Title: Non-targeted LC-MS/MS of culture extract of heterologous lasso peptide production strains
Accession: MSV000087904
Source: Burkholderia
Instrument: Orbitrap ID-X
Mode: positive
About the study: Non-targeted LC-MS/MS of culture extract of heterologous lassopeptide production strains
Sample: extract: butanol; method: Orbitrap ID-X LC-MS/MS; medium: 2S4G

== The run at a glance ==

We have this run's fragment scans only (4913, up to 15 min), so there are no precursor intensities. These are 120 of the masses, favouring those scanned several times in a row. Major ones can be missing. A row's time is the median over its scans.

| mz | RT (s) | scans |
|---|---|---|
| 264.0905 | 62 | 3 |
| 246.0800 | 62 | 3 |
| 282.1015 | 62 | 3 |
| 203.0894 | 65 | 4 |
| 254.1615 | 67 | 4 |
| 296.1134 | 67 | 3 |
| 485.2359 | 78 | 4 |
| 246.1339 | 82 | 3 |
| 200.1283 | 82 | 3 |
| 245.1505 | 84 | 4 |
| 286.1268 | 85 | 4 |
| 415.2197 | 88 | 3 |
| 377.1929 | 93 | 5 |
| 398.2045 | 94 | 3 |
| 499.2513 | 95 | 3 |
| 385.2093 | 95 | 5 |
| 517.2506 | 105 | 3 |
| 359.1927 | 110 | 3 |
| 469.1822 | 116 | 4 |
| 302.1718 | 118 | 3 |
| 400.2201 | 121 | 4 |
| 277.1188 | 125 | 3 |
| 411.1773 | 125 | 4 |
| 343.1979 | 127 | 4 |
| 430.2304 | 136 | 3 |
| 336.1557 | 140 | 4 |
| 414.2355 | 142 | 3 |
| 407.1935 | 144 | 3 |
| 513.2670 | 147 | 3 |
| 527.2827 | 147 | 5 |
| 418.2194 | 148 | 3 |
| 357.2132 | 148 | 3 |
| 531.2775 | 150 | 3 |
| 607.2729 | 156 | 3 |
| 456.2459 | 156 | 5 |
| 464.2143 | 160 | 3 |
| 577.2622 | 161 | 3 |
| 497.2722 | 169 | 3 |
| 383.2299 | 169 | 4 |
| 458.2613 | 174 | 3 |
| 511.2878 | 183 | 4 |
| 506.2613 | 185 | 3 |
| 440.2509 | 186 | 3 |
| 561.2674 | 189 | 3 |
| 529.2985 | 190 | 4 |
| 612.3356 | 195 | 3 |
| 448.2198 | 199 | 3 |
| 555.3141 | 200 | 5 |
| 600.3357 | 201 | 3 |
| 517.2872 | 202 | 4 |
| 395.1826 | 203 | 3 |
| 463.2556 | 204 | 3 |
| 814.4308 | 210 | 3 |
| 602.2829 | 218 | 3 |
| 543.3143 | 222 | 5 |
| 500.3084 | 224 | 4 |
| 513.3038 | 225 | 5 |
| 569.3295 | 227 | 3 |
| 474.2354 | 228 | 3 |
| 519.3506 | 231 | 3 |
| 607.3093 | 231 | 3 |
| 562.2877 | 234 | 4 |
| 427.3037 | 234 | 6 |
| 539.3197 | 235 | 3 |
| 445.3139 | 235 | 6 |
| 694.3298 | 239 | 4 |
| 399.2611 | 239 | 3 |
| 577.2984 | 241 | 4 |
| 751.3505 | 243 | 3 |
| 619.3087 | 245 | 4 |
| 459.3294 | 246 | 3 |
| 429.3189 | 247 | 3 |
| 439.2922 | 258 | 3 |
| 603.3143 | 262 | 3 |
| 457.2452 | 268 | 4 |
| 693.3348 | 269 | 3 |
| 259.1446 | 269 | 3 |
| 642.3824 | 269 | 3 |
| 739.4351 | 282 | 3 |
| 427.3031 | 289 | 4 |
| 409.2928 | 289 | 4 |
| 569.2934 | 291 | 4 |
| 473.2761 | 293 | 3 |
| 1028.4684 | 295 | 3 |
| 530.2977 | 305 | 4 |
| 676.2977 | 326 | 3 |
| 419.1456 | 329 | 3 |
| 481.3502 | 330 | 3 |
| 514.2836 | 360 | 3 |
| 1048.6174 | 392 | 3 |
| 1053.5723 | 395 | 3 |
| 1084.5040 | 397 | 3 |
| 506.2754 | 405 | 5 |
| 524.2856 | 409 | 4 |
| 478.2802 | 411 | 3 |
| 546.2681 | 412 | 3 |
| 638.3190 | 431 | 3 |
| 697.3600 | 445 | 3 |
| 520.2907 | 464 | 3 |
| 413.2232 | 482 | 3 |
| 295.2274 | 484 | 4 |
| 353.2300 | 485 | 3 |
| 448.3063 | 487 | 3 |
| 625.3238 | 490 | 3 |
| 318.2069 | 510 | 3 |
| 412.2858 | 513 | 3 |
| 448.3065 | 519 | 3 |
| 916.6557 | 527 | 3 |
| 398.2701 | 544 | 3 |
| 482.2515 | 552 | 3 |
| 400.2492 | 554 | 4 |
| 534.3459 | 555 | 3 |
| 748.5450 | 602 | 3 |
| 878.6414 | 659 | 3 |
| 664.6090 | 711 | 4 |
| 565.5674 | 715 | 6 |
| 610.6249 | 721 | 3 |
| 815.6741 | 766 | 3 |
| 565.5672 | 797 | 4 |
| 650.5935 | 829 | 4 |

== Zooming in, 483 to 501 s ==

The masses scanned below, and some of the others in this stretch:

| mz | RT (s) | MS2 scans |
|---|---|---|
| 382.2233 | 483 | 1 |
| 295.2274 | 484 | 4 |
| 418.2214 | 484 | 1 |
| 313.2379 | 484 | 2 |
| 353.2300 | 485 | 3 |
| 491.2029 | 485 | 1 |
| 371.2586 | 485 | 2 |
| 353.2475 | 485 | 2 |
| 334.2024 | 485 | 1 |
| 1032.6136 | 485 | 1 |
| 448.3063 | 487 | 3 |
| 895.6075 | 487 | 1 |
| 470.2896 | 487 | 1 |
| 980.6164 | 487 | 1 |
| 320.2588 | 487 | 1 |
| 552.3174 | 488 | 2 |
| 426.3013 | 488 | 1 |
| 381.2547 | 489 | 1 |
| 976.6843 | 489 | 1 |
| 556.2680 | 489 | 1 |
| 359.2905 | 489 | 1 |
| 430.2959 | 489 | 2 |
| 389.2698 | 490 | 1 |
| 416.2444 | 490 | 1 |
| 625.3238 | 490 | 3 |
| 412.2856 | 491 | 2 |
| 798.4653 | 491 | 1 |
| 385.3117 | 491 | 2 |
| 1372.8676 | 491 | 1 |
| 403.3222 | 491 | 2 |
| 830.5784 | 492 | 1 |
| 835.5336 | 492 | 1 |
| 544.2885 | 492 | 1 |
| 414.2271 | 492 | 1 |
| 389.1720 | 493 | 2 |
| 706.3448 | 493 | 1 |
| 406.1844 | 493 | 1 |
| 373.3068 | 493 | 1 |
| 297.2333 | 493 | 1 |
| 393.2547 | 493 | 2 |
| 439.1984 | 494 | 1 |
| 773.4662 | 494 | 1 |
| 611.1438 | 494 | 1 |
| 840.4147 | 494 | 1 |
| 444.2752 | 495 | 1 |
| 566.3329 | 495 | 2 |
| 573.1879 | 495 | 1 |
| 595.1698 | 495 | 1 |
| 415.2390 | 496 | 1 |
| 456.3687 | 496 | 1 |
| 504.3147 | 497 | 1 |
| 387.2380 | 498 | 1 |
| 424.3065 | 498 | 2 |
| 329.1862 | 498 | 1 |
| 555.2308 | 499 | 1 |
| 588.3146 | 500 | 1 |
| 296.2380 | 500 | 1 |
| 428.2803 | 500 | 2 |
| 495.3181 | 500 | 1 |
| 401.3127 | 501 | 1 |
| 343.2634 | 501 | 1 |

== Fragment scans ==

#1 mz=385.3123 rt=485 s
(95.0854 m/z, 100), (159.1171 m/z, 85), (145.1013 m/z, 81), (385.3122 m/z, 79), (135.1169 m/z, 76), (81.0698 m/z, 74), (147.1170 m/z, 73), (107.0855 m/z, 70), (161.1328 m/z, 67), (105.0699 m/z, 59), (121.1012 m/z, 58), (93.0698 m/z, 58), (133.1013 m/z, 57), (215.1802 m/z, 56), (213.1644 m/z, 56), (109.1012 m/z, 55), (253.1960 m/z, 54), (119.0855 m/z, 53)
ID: The ion is C26H41O2+. Class: Steroids and steroid derivatives.
Fragment ions: m/z 81.0698 C6H9+; m/z 93.0698 C7H9+; m/z 95.0854 C7H11+; m/z 105.0699 C8H9+; m/z 107.0855 C8H11+; m/z 109.1012 C8H13+; m/z 119.0855 C9H11+; m/z 121.1012 C9H13+; m/z 133.1013 C10H13+; m/z 135.1169 C10H15+; m/z 145.1013 C11H13+; m/z 147.1170 C11H15+; m/z 159.1171 C12H15+; m/z 161.1328 C12H17+; m/z 213.1644 C16H21+ loss of C10H20O2; m/z 215.1802 C16H23+ loss of C10H18O2; m/z 253.1960 C19H25+ loss of C7H16O2; m/z 385.3122 precursor

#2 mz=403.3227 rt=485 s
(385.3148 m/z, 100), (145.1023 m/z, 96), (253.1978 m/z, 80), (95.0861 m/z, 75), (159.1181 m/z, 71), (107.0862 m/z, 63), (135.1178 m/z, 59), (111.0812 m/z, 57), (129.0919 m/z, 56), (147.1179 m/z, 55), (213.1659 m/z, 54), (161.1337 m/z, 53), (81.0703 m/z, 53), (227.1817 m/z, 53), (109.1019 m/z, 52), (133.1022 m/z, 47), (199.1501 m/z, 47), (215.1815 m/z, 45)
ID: Fragments with one fitting formula: 107.0862 C8H11+, 95.0861 C7H11+, 81.0703 C6H9+.

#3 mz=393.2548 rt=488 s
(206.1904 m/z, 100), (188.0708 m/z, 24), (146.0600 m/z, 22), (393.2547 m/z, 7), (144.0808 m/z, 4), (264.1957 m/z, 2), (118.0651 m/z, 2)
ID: The ion is C25H33N2O2+.
Fragment ions: m/z 144.0808 C10H10N+; m/z 146.0600 C9H8NO+; m/z 188.0708 C11H10NO2+; m/z 206.1904 C14H24N+ loss of C11H9NO2; m/z 393.2547 precursor

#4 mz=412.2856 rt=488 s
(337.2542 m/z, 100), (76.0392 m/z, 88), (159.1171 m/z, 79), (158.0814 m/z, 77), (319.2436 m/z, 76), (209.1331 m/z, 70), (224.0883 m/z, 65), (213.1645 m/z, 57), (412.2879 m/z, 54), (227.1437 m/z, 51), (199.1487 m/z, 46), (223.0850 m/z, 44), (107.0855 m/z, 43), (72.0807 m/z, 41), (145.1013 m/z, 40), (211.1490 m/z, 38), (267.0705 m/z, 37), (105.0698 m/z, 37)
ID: Level 3: related to the [M+H-2H2O]+ ion of glycodeoxycholic acid, CC(CCC(=O)NCC(=O)O)C1CCC2C3CCC4CC(O)CCC4(C)C3CC(O)C12C, with -H2 (-2.0157 Da). Ion formula C26H38NO3+. The scaffold is a hypothesis.
Fragment ions: m/z 76.0392 C2H6NO2+; m/z 105.0698 C8H9+; m/z 107.0855 C8H11+; m/z 145.1013 C11H13+; m/z 158.0814 C7H12NO3+; m/z 159.1171 C12H15+; m/z 199.1487 C15H19+; m/z 209.1331 C16H17+; m/z 211.1490 C16H19+; m/z 213.1645 C16H21+ loss of C10H17NO3; m/z 227.1437 C16H19O+ loss of C10H19NO2; m/z 412.2879 precursor

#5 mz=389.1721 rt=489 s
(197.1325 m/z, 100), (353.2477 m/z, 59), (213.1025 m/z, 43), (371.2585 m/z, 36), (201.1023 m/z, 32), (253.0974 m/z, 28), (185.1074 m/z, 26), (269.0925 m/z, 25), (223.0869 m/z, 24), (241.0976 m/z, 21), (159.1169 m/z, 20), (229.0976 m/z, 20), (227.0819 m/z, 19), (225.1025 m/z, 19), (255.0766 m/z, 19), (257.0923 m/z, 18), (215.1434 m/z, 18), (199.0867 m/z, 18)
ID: Likely calcium adduct ion: CaC14H29N4O6+.

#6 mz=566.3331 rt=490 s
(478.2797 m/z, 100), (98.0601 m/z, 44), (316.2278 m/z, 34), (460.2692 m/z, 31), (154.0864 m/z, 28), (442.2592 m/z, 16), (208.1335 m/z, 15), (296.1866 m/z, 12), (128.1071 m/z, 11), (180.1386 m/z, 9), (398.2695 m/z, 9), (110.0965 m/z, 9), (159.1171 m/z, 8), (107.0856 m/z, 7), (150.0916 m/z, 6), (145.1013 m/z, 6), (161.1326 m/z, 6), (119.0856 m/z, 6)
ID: Likely formula C30H47NO9 ([M+H]+, ion C30H48NO9+).
Fragment ions: m/z 98.0601 C5H8NO+; m/z 107.0856 C8H11+; m/z 110.0965 C7H12N+; m/z 119.0856 C9H11+; m/z 128.1071 C7H14NO+; m/z 145.1013 C11H13+; m/z 150.0916 C9H12NO+; m/z 154.0864 C8H12NO2+; m/z 159.1171 C12H15+; m/z 161.1326 C12H17+; m/z 180.1386 C11H18NO+; m/z 208.1335 C12H18NO2+; m/z 296.1866 C16H26NO4+; m/z 316.2278 C20H30NO2+; m/z 398.2695 C25H36NO3+ loss of C5H12O6; m/z 460.2692 C26H38NO6+ loss of C4H10O3; m/z 478.2797 C26H40NO7+ loss of C4H8O2

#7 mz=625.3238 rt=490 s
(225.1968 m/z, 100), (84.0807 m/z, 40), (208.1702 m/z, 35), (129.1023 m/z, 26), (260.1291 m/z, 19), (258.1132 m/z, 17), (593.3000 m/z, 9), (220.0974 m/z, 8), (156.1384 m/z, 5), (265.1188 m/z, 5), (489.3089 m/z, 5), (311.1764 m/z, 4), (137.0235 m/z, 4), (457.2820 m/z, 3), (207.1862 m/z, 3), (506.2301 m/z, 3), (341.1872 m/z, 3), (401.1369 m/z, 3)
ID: Fragments with one fitting formula: 156.1384 C9H18NO+, 129.1023 C6H13N2O+, 84.0807 C5H10N+.

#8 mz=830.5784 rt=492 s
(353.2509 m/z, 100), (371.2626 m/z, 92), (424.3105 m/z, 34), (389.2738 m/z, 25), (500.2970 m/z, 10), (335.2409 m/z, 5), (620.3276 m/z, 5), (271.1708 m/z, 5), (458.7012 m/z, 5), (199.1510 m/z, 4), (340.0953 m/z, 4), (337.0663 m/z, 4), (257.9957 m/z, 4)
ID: The ion is C48H80NO10+. Another ion of the same compound would help confirm this.

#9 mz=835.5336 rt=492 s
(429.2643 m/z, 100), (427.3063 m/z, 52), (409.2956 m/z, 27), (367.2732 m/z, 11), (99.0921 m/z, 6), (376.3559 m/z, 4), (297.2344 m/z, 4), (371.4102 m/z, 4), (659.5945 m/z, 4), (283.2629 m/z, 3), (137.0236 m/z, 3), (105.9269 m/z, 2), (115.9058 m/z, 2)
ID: [2M+Na]+ of C24H38O5; best candidate, uncertain: 7-Ketodeoxycholic acid, CC(CCC(=O)O)C1CCC2C3C(=O)CC4CC(O)CCC4(C)C3CC(O)C12C. Class: Steroids and steroid derivatives. Another ion of the same compound would help confirm this.
Fragment ions: m/z 409.2956 C24H41O5+; m/z 427.3063 C24H43O6+; m/z 429.2643 C26H37O5+

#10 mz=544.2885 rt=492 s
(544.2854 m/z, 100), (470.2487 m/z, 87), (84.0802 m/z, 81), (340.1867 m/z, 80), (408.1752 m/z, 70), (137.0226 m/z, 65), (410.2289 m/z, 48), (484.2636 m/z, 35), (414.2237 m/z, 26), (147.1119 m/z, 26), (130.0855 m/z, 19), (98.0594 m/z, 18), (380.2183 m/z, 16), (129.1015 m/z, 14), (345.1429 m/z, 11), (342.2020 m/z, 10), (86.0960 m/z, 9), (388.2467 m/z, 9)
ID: Likely formula C28H43NO8 ([M+Na]+, ion C28H43NNaO8+).
Ranked candidates for C28H43NO8 [M+Na]+: CC(=O)OC(C)C=CC(=O)NC1CC(C)C(CC=C(C)C=CC2OC(C)(CO)CC3(CO3)C2O)OC1C 0.21; COC1(C)CC2(CO2)C(O)C(C=CC(C)=CCC2OC(C)C(NC(=O)C=CC(C)OC(C)=O)CC2C)O1 0.17; CC(=O)OC(C)C=CC(=O)NC1CC(C)C(CC=C(C)C=CC2OC(C)(C)C(O)C3(CO3)C2O)OC1C 0.11; CC(=O)OC(C)C=CC(=O)NC1CC(C)C(CC=C(C)C=CC2OC(CCO)CC3(CO3)C2O)OC1C 0.08; Spliceostatin L, CCC(=O)OC(C)C=CC(=O)NC1CC(C)C(C(O)C=C(C)C=CC2CC3(CO3)CC(C)(O)O2)OC1C 0.05; other 0.38
Fragment ions: m/z 84.0802 C5H10N+; m/z 86.0960 C5H12N+; m/z 98.0594 C5H8NO+; m/z 130.0855 C6H12NO2+; m/z 137.0226 C7H5O3+; m/z 345.1429 C15H23NO8+•; m/z 380.2183 C22H31NNaO3+ loss of C6H12O5; m/z 388.2467 C21H35NNaO4+ loss of C7H8O4; m/z 408.1752 C19H29NaO8+•; m/z 410.2289 C23H33NNaO4+ loss of C5H10O4; m/z 414.2237 C22H33NNaO5+ loss of C6H10O3; m/z 544.2854 precursor

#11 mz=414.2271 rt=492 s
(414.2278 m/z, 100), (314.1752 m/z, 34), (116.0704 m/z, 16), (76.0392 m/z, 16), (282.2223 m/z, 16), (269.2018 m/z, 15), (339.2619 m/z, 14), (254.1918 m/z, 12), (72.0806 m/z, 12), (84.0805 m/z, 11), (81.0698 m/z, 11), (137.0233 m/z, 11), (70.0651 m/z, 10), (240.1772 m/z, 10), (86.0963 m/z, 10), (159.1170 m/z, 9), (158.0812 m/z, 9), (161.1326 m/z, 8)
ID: Fragments with one fitting formula: 161.1326 C12H17+, 159.1170 C12H15+, 158.0812 C7H12NO3+, 116.0704 C5H10NO2+, 86.0963 C5H12N+, 84.0805 C5H10N+, 81.0698 C6H9+, 76.0392 C2H6NO2+, 72.0806 C4H10N+, 70.0651 C4H8N+.

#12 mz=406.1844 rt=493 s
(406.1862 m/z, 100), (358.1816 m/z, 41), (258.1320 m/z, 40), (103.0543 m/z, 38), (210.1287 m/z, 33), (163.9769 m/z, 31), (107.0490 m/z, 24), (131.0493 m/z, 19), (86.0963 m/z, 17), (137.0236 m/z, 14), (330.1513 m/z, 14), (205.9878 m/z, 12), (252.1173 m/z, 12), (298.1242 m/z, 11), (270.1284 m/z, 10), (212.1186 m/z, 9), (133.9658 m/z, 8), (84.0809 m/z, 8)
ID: Neutral losses: CH4S to 358.1816. Fragments with one fitting formula: 107.0490 C7H7O+, 103.0543 C8H7+, 86.0963 C5H12N+, 84.0809 C5H10N+.

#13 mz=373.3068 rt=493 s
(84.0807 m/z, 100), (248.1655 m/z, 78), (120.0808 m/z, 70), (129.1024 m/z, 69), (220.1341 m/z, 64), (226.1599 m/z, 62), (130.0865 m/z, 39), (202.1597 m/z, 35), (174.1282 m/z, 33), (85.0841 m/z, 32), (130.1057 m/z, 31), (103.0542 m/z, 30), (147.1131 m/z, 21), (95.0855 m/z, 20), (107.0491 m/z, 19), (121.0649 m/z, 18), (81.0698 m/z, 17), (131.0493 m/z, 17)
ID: Likely formula C20H40N2O4 ([M+H]+, ion C20H41N2O4+).
Fragment ions: m/z 81.0698 C6H9+; m/z 84.0807 C5H10N+; m/z 95.0855 C7H11+; m/z 103.0542 C8H7+; m/z 107.0491 C7H7O+; m/z 120.0808 C8H10N+; m/z 121.0649 C8H9O+; m/z 129.1024 C6H13N2O+; m/z 130.0865 C6H12NO2+; m/z 131.0493 C9H7O+; m/z 147.1131 C6H15N2O2+; m/z 174.1282 C12H16N+; m/z 202.1597 C14H20N+

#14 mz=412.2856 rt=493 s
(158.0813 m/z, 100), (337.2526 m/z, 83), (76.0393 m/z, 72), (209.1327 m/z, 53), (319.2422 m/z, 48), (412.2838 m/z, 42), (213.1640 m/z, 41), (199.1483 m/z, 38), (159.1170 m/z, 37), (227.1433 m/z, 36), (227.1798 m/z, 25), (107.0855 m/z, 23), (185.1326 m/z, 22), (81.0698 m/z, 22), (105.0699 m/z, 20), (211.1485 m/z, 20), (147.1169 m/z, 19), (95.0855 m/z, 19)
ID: The ion is C26H38NO3+. Class: Steroids and steroid derivatives. May be an in-source fragment.
Fragment ions: m/z 76.0393 C2H6NO2+; m/z 81.0698 C6H9+; m/z 95.0855 C7H11+; m/z 105.0699 C8H9+; m/z 107.0855 C8H11+; m/z 147.1169 C11H15+; m/z 158.0813 C7H12NO3+; m/z 159.1170 C12H15+; m/z 185.1326 C14H17+; m/z 199.1483 C15H19+; m/z 209.1327 C16H17+; m/z 211.1485 C16H19+; m/z 213.1640 C16H21+ loss of C10H17NO3; m/z 227.1433 C16H19O+ loss of C10H19NO2; m/z 227.1798 C17H23+ loss of C9H15NO3; m/z 319.2422 C24H31+ loss of C2H7NO3; m/z 337.2526 C24H33O+ loss of C2H5NO2; m/z 412.2838 precursor

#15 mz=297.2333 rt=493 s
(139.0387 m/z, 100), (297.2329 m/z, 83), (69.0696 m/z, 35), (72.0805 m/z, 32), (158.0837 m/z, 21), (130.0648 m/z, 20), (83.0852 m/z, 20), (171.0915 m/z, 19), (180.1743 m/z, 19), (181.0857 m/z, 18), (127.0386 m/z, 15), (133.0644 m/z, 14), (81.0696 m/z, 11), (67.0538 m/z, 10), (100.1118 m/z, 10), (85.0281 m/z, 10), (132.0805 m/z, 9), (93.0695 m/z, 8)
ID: Fragments with one fitting formula: 171.0915 C11H11N2+, 132.0805 C9H10N+, 130.0648 C9H8N+, 100.1118 C6H14N+, 93.0695 C7H9+, 85.0281 C4H5O2+, 83.0852 C6H11+, 81.0696 C6H9+, 72.0805 C4H10N+, 69.0696 C5H9+, 67.0538 C5H7+.

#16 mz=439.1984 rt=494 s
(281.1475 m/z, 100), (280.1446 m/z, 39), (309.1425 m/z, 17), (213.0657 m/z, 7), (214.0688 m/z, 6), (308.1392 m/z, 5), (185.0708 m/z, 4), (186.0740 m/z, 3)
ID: Likely formula C23H26N4O5 ([M+H]+, ion C23H27N4O5+).

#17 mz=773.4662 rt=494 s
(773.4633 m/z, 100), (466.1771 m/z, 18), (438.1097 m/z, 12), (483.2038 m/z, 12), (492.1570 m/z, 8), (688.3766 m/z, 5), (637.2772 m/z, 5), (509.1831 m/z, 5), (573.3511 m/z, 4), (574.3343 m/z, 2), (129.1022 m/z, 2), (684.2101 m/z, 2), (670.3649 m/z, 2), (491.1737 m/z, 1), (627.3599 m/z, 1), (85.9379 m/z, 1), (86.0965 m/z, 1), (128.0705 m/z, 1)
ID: Fragments with one fitting formula: 129.1022 C6H13N2O+, 128.0705 C6H10NO2+, 86.0965 C5H12N+.

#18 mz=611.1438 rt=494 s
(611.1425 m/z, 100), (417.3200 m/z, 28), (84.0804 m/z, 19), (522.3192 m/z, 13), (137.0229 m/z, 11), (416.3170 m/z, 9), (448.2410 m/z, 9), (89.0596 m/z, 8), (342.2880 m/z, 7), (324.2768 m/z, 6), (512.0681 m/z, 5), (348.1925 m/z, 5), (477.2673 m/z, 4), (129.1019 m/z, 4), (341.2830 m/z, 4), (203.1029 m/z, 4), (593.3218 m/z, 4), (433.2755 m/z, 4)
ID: Ion formula probably C24H36KN4O6S3+. Another ion of the same compound would help confirm this.

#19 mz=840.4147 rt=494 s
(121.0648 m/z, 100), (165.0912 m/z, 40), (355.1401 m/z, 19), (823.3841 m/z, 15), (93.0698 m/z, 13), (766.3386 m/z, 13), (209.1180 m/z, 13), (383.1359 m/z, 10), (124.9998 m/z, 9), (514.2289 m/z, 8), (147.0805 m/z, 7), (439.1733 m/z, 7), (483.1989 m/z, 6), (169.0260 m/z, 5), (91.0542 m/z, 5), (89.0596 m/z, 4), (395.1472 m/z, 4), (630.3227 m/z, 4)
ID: Fragments with one fitting formula: 121.0648 C8H9O+, 93.0698 C7H9+.

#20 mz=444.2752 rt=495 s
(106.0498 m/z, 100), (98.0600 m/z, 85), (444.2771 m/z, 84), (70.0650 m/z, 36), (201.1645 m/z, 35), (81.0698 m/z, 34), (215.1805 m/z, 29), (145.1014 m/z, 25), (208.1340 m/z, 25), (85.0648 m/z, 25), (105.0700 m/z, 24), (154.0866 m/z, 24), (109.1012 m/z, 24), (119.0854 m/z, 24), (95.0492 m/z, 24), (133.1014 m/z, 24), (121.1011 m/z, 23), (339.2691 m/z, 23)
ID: The ion is C26H38NO5+.
Fragment ions: m/z 70.0650 C4H8N+; m/z 81.0698 C6H9+; m/z 85.0648 C5H9O+; m/z 95.0492 C6H7O+; m/z 98.0600 C5H8NO+; m/z 105.0700 C8H9+; m/z 106.0498 C3H8NO3+; m/z 109.1012 C8H13+; m/z 119.0854 C9H11+; m/z 121.1011 C9H13+; m/z 133.1014 C10H13+; m/z 145.1014 C11H13+; m/z 154.0866 C8H12NO2+; m/z 201.1645 C15H21+; m/z 208.1340 C12H18NO2+; m/z 215.1805 C16H23+; m/z 339.2691 C24H35O+ loss of C2H3NO4; m/z 444.2771 precursor

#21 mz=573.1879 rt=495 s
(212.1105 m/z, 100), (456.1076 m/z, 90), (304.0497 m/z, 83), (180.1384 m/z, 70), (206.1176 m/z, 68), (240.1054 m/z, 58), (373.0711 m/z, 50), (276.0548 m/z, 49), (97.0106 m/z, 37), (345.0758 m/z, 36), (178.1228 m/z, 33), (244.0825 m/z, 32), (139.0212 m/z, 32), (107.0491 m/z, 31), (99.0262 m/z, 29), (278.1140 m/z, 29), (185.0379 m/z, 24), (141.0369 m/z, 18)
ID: Likely CC=C1NC(=O)C2CSSSCCC=CC(CC(=O)NC(C(C)C)C(=O)N2)OC(=O)C(C(C)C)NC1=O or a close isomer (C24H36N4O6S3, [M+H]+). Class: Peptidomimetics.
Fragment ions: m/z 97.0106 C5H5S+; m/z 99.0262 C5H7S+; m/z 107.0491 C7H7O+; m/z 139.0212 C7H7OS+; m/z 141.0369 C7H9OS+; m/z 178.1228 C11H16NO+; m/z 180.1384 C11H18NO+; m/z 206.1176 C12H16NO2+; m/z 212.1105 C11H18NOS+; m/z 240.1054 C12H18NO2S+; m/z 278.1140 C13H16N3O4+; m/z 373.0711 C15H21N2O3S3+; m/z 456.1076 C19H26N3O4S3+ loss of C5H11NO2

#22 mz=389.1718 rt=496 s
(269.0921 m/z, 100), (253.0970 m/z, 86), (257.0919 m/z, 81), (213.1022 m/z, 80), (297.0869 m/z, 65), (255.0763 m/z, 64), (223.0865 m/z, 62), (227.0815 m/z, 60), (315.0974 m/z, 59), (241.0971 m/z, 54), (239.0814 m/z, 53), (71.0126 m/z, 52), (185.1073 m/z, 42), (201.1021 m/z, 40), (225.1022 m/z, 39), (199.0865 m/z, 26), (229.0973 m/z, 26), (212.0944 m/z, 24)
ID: Reads as metal adduct ion.

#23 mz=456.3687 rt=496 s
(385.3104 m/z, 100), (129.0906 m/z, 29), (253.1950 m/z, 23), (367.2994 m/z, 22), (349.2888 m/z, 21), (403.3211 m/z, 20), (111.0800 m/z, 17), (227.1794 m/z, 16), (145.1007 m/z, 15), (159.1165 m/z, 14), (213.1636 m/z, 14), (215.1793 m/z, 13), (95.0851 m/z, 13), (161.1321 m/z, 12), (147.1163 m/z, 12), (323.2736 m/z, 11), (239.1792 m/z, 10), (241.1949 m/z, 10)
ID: [M+NH4]+ of C26H46O5; a weak lead is CC(O)C(O)CCC(C)C1CCC2C3C(O)CC4CC(O)CCC4(C)C3CC(O)C12C or something close to it. Class: Steroids and steroid derivatives.
Ranked candidates for C26H46O5 [M+NH4]+: CC(O)C(O)CCC(C)C1CCC2C3C(O)CC4CC(O)CCC4(C)C3CC(O)C12C 0.13; CC(CCC(O)CCO)C1CCC2C3C(O)CC4CC(O)CCC4(C)C3CC(O)C12C 0.06; other 0.81
Fragment ions: m/z 95.0851 C7H11+; m/z 111.0800 C7H11O+; m/z 129.0906 C7H13O2+; m/z 145.1007 C11H13+; m/z 147.1163 C11H15+; m/z 159.1165 C12H15+; m/z 161.1321 C12H17+; m/z 213.1636 C16H21+; m/z 215.1793 C16H23+; m/z 227.1794 C17H23+; m/z 239.1792 C18H23+; m/z 241.1949 C18H25+; m/z 323.2736 C24H35+; m/z 367.2994 C26H39O+; m/z 385.3104 C26H41O2+; m/z 403.3211 C26H43O3+ loss of 2 H2O + NH3

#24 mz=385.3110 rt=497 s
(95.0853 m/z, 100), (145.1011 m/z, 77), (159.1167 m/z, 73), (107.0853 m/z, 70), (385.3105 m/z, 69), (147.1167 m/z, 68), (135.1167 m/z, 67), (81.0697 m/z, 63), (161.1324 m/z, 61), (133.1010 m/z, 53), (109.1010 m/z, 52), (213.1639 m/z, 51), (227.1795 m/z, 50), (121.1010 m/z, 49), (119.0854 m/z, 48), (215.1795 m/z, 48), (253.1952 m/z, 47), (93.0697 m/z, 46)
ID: The ion is C26H41O2+. Class: Steroids and steroid derivatives.
Fragment ions: m/z 81.0697 C6H9+; m/z 93.0697 C7H9+; m/z 95.0853 C7H11+; m/z 107.0853 C8H11+; m/z 109.1010 C8H13+; m/z 119.0854 C9H11+; m/z 121.1010 C9H13+; m/z 133.1010 C10H13+; m/z 135.1167 C10H15+; m/z 145.1011 C11H13+; m/z 147.1167 C11H15+; m/z 159.1167 C12H15+; m/z 161.1324 C12H17+; m/z 213.1639 C16H21+ loss of C10H20O2; m/z 215.1795 C16H23+ loss of C10H18O2; m/z 227.1795 C17H23+ loss of C9H18O2; m/z 253.1952 C19H25+ loss of C7H16O2; m/z 385.3105 precursor

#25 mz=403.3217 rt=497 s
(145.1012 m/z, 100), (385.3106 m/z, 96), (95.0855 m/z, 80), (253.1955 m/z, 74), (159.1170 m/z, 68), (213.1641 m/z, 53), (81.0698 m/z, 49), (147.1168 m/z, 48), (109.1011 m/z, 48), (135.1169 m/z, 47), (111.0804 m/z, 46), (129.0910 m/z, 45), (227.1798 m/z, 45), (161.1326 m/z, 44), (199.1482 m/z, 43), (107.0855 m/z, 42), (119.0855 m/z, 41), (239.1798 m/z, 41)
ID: Appears at about the same time as scan 23, and the two masses fit one molecule, C26H46O5, as [M+NH4]+ there and [M+H-2H2O]+ here. So this ion is probably C26H43O3+.
Fragment ions: m/z 81.0698 C6H9+; m/z 95.0855 C7H11+; m/z 107.0855 C8H11+; m/z 109.1011 C8H13+; m/z 111.0804 C7H11O+; m/z 119.0855 C9H11+; m/z 129.0910 C7H13O2+; m/z 135.1169 C10H15+; m/z 145.1012 C11H13+; m/z 147.1168 C11H15+; m/z 159.1170 C12H15+; m/z 161.1326 C12H17+; m/z 199.1482 C15H19+; m/z 213.1641 C16H21+ loss of C10H22O3; m/z 227.1798 C17H23+ loss of C9H20O3; m/z 385.3106 C26H41O2+ loss of H2O

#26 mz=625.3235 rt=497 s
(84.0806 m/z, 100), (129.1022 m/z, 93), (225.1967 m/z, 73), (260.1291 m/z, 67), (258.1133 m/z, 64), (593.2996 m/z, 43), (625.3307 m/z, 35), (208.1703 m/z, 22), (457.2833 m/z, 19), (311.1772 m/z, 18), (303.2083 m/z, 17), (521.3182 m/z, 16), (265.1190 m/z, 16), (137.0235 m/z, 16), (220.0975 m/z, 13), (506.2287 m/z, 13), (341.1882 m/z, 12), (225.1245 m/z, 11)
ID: Fragments with one fitting formula: 129.1022 C6H13N2O+, 84.0806 C5H10N+.

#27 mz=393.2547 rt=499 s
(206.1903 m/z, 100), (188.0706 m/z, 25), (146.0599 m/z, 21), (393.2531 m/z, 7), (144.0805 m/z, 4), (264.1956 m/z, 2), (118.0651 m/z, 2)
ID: The ion is C25H33N2O2+.
Fragment ions: m/z 144.0805 C10H10N+; m/z 146.0599 C9H8NO+; m/z 188.0706 C11H10NO2+; m/z 206.1903 C14H24N+ loss of C11H9NO2; m/z 393.2531 precursor

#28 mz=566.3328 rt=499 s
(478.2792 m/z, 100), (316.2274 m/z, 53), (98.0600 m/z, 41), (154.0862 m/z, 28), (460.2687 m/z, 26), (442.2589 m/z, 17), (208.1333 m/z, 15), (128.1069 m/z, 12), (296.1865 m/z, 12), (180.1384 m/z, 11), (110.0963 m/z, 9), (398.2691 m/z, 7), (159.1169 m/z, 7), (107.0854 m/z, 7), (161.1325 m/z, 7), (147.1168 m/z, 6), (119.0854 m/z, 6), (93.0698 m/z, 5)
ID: Likely formula C30H47NO9 ([M+H]+, ion C30H48NO9+).
Fragment ions: m/z 93.0698 C7H9+; m/z 98.0600 C5H8NO+; m/z 107.0854 C8H11+; m/z 110.0963 C7H12N+; m/z 119.0854 C9H11+; m/z 128.1069 C7H14NO+; m/z 147.1168 C11H15+; m/z 154.0862 C8H12NO2+; m/z 159.1169 C12H15+; m/z 161.1325 C12H17+; m/z 180.1384 C11H18NO+; m/z 208.1333 C12H18NO2+; m/z 296.1865 C16H26NO4+; m/z 316.2274 C20H30NO2+; m/z 398.2691 C25H36NO3+ loss of C5H12O6; m/z 460.2687 C26H38NO6+ loss of C4H10O3; m/z 478.2792 C26H40NO7+ loss of C4H8O2

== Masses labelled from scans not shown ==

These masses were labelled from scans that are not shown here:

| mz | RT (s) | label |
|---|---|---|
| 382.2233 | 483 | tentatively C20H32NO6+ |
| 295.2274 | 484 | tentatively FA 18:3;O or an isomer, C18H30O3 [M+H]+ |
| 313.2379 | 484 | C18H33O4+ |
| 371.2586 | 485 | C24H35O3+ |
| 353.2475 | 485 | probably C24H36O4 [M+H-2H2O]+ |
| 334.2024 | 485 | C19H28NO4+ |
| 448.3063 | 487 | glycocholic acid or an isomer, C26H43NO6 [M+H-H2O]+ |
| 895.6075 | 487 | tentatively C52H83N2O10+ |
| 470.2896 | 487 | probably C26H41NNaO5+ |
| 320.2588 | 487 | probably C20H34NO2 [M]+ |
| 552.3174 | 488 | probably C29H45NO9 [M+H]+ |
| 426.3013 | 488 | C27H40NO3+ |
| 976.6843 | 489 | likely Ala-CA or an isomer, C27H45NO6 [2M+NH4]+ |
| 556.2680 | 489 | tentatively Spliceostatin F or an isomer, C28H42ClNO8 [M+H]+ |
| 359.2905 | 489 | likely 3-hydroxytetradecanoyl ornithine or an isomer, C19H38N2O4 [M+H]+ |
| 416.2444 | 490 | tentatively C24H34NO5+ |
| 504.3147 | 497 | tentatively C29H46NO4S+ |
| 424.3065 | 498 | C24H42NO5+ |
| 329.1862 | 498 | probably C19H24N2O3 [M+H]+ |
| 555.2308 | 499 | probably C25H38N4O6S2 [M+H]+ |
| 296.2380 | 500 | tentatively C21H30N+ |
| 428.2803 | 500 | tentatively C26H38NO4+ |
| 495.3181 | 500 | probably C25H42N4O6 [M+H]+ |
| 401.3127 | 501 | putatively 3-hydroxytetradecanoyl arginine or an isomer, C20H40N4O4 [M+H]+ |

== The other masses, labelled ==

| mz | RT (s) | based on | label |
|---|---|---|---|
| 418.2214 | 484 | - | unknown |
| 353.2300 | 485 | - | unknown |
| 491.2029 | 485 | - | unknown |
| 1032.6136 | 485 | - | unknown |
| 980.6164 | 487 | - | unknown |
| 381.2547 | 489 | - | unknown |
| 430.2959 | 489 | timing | probably [M+H-2H2O]+ of the molecule that gives 448.3063 (glycocholic acid or an isomer) |
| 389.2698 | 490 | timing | probably [M+H-H2O]+ of the molecule that gives 835.5336 (tentatively 7-Ketodeoxycholic acid) |
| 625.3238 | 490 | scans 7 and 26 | unknown |
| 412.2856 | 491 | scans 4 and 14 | C26H38NO3+ |
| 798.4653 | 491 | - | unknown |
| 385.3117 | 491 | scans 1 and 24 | C26H41O2+ |
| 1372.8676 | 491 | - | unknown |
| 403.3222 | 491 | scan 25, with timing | probably [M+H-2H2O]+ of the molecule that gives 456.3687 (C26H46O5) |
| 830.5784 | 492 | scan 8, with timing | probably [2M+NH4]+ of the molecule that gives 835.5336 (tentatively 7-Ketodeoxycholic acid) |
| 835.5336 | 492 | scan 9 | tentatively 7-Ketodeoxycholic acid, C24H38O5 [2M+Na]+ |
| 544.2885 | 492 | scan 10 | probably C28H43NO8 [M+Na]+ |
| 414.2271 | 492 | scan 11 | unknown |
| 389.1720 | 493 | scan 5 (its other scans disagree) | probably a calcium adduct ion |
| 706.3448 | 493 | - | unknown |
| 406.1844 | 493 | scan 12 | unknown |
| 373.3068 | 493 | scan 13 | probably C20H40N2O4 [M+H]+ |
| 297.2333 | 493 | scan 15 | unknown |
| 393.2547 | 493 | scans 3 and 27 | C25H33N2O2+ |
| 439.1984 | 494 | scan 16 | probably C23H26N4O5 [M+H]+ |
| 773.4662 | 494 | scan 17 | unknown |
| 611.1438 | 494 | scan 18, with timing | probably [M+K]+ of the molecule that gives 573.1879 (C24H36N4O6S3) |
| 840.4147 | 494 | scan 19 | unknown |
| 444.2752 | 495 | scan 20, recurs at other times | C26H38NO5+ (perhaps background, or a peak's tail) |
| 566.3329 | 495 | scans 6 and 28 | probably C30H47NO9 [M+H]+ |
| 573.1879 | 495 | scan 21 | likely CC=C1NC(=O)C2CSSSCCC=CC(CC(=O)NC(C(C)C)C(=O)N2)OC(=O)C(C(C)C)NC1=O or an isomer, C24H36N4O6S3 [M+H]+ |
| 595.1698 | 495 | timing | probably [M+Na]+ of the molecule that gives 573.1879 (C24H36N4O6S3) |
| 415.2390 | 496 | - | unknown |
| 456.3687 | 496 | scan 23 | tentatively CC(O)C(O)CCC(C)C1CCC2C3C(O)CC4CC(O)CCC4(C)C3CC(O)C12C or an isomer, C26H46O5 [M+NH4]+ |
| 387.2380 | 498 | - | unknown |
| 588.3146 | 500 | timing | probably [M+Na]+ of the molecule that gives 566.3329 (C30H47NO9) |
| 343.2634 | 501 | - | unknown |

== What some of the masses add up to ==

- At 487 s, 2 masses probably come from one molecule, glycocholic acid or an isomer (C26H43NO6): 448.3063 [M+H-H2O]+ and 430.2959 [M+H-2H2O]+.
- At 492 s, 3 masses probably come from one molecule, tentatively 7-Ketodeoxycholic acid (C24H38O5): 835.5336 [2M+Na]+, 389.2698 [M+H-H2O]+ and 830.5784 [2M+NH4]+.
- At 495 s, 2 masses probably come from one molecule, C30H47NO9: 566.3329 [M+H]+ and 588.3146 [M+Na]+.
- At 495 s, 3 masses probably come from one molecule, likely CC=C1NC(=O)C2CSSSCCC=CC(CC(=O)NC(C(C)C)C(=O)N2)OC(=O)C(C(C)C)NC1=O or an isomer (C24H36N4O6S3): 573.1879 [M+H]+, 595.1698 [M+Na]+ and 611.1438 [M+K]+.
- At 496 s, 2 masses probably come from one molecule, tentatively CC(O)C(O)CCC(C)C1CCC2C3C(O)CC4CC(O)CCC4(C)C3CC(O)C12C or an isomer (C26H46O5): 456.3687 [M+NH4]+ and 403.3222 [M+H-2H2O]+.